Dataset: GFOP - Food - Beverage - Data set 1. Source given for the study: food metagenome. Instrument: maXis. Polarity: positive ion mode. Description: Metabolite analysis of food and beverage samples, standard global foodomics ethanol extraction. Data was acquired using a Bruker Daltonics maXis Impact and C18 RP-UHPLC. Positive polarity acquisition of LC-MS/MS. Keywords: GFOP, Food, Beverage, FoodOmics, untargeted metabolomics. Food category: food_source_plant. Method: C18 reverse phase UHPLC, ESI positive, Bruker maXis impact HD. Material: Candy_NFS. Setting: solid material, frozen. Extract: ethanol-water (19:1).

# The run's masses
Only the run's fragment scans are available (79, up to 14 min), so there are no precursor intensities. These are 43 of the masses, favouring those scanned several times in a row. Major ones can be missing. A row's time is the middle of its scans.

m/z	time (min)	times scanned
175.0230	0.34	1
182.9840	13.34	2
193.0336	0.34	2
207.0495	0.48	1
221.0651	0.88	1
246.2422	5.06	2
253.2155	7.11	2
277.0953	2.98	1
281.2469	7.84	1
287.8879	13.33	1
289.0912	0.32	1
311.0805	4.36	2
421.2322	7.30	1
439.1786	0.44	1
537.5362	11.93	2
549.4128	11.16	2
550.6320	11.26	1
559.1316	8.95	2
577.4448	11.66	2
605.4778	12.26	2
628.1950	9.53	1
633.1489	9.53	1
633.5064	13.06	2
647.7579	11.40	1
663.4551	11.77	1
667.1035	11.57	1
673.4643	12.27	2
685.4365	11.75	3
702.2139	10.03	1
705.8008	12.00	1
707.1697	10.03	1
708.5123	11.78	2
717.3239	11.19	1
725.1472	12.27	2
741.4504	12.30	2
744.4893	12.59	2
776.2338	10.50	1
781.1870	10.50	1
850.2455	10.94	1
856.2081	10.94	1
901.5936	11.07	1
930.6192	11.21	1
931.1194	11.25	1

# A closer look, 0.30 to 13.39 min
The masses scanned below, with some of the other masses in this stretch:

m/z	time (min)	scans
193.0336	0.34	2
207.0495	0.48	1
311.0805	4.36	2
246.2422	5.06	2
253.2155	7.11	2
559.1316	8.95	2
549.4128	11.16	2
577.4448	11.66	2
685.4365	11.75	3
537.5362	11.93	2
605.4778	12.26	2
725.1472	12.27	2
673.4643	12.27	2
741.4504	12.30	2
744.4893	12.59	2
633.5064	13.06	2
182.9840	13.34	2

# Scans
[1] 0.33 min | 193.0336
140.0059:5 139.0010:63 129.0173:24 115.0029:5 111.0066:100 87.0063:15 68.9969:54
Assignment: Level 2: Citric acid | C6H8O7 | [M+H]+ | C(=O)(O)CC(O)(CC(=O)O)C(=O)O.
Assigned peaks: m/z 68.9969 C3HO2+; m/z 111.0066 C5H3O3+; m/z 115.0029 C4H3O4+; m/z 129.0173 C5H5O4+

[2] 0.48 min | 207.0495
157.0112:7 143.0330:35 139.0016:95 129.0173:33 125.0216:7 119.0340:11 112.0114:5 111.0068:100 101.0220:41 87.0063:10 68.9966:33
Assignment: Ion C7H11O7+, likely [M+H]+ of C7H10O7; structure open.
Ranked candidates for C7H10O7 [M+H]+: 2-hydroxy-2-(2-methoxy-2-oxoethyl)butanedioic acid, COC(=O)CC(O)(CC(=O)O)C(=O)O 37%; 3-Hydroxy-3-(methoxycarbonyl)pentanedioic acid, COC(=O)C(O)(CC(=O)O)CC(=O)O 6%; other 57%
Assigned peaks: m/z 68.9966 C3HO2+; m/z 111.0068 C5H3O3+; m/z 119.0340 C4H7O4+; m/z 129.0173 C5H5O4+; m/z 143.0330 C6H7O4+

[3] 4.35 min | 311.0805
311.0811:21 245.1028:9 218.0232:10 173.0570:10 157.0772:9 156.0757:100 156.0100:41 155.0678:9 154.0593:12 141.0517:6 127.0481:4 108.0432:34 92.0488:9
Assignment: [M+H]+ of C12H14N4O4S, probably Sulfadimethoxine, COc1cc(NS(=O)(=O)c2ccc(N)cc2)nc(OC)n1.
Ranked candidates for C12H14N4O4S [M+H]+: Sulfadimethoxine, COc1cc(NS(=O)(=O)c2ccc(N)cc2)nc(OC)n1 79%; sulphamoprine, COc1cc(OC)nc(NS(=O)(=O)c2ccc(N)cc2)n1 9%; Sulfadoxine, COc1ncnc(NS(=O)(=O)c2ccc(N)cc2)c1OC 5%; other 7%
Assigned peaks: m/z 92.0488 C6H6N+ (piece *c1ccc(N)cc1); m/z 108.0432 C4H4N4+•; m/z 156.0100 C4H4N4OS+•; m/z 156.0757 C6H10N3O2+ (piece *Nc1cc(OC)nc(OC)n1); m/z 218.0232 C6H8N3O4S+ (piece *S(=O)(=O)Nc1cc(OC)nc(OC)n1); m/z 245.1028 C12H13N4O2+; m/z 311.0811 precursor

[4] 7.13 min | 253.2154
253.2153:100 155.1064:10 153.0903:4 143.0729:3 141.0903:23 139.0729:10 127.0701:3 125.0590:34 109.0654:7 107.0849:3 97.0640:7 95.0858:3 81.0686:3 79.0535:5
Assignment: Ion C16H29O2+, likely [M+H]+ of C16H28O2; structure open.
Assigned peaks: m/z 79.0535 C6H7+; m/z 95.0858 C7H11+; m/z 97.0640 C6H9O+; m/z 107.0849 C8H11+; m/z 109.0654 C7H9O+; m/z 125.0590 C7H9O2+; m/z 141.0903 C8H13O2+; m/z 153.0903 C9H13O2+; m/z 155.1064 C9H15O2+; m/z 253.2153 precursor

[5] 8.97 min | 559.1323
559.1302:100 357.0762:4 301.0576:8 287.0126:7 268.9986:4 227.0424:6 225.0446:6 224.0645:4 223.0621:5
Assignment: Reads as siloxane background ion. This scan alone may not settle the call.

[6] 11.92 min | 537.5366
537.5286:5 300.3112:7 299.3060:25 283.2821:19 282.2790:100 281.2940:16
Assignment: Tentatively N-[2-(hexadecanoylamino)ethyl]hexadecanamide, CCCCCCCCCCCCCCCC(=O)NCCNC(=O)CCCCCCCCCCCCCCC or a related isomer (C34H68N2O2, [M+H]+). Likely class: Fatty Acyls.
Assigned peaks: m/z 281.2940 C18H37N2+; m/z 282.2790 C18H36NO+; m/z 299.3060 C18H39N2O+

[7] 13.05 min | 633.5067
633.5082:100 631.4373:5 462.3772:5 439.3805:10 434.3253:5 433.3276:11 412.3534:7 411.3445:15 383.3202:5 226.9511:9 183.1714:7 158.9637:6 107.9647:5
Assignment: Ion formula C37H70NaO6+; adduct and structure open. This scan alone may not settle the call.

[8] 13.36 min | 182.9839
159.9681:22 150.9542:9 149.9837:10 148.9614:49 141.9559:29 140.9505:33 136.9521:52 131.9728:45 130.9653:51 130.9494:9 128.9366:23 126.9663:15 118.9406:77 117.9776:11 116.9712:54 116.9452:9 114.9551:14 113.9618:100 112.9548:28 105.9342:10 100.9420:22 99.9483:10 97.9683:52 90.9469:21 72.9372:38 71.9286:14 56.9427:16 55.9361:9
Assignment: Reads as inorganic or metal-containing ion.

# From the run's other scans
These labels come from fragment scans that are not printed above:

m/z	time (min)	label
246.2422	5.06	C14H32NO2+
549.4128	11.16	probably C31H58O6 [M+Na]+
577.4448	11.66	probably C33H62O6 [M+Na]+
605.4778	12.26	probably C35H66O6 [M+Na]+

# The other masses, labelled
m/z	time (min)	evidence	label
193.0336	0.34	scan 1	putatively Citric acid, C6H8O7 [M+H]+
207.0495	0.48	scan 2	probably C7H10O7 [M+H]+
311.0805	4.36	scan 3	likely Sulfadimethoxine, C12H14N4O4S [M+H]+, often an added standard
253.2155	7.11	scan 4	probably C16H28O2 [M+H]+
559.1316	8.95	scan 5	probably a siloxane background ion
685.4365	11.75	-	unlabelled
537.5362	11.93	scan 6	tentatively N-[2-(hexadecanoylamino)ethyl]hexadecanamide or an isomer, C34H68N2O2 [M+H]+, usually a lab contaminant
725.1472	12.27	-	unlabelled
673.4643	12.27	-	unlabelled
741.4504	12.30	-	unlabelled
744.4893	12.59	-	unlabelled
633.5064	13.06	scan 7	probably C37H70NaO6+
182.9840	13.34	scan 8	probably an inorganic or metal-containing ion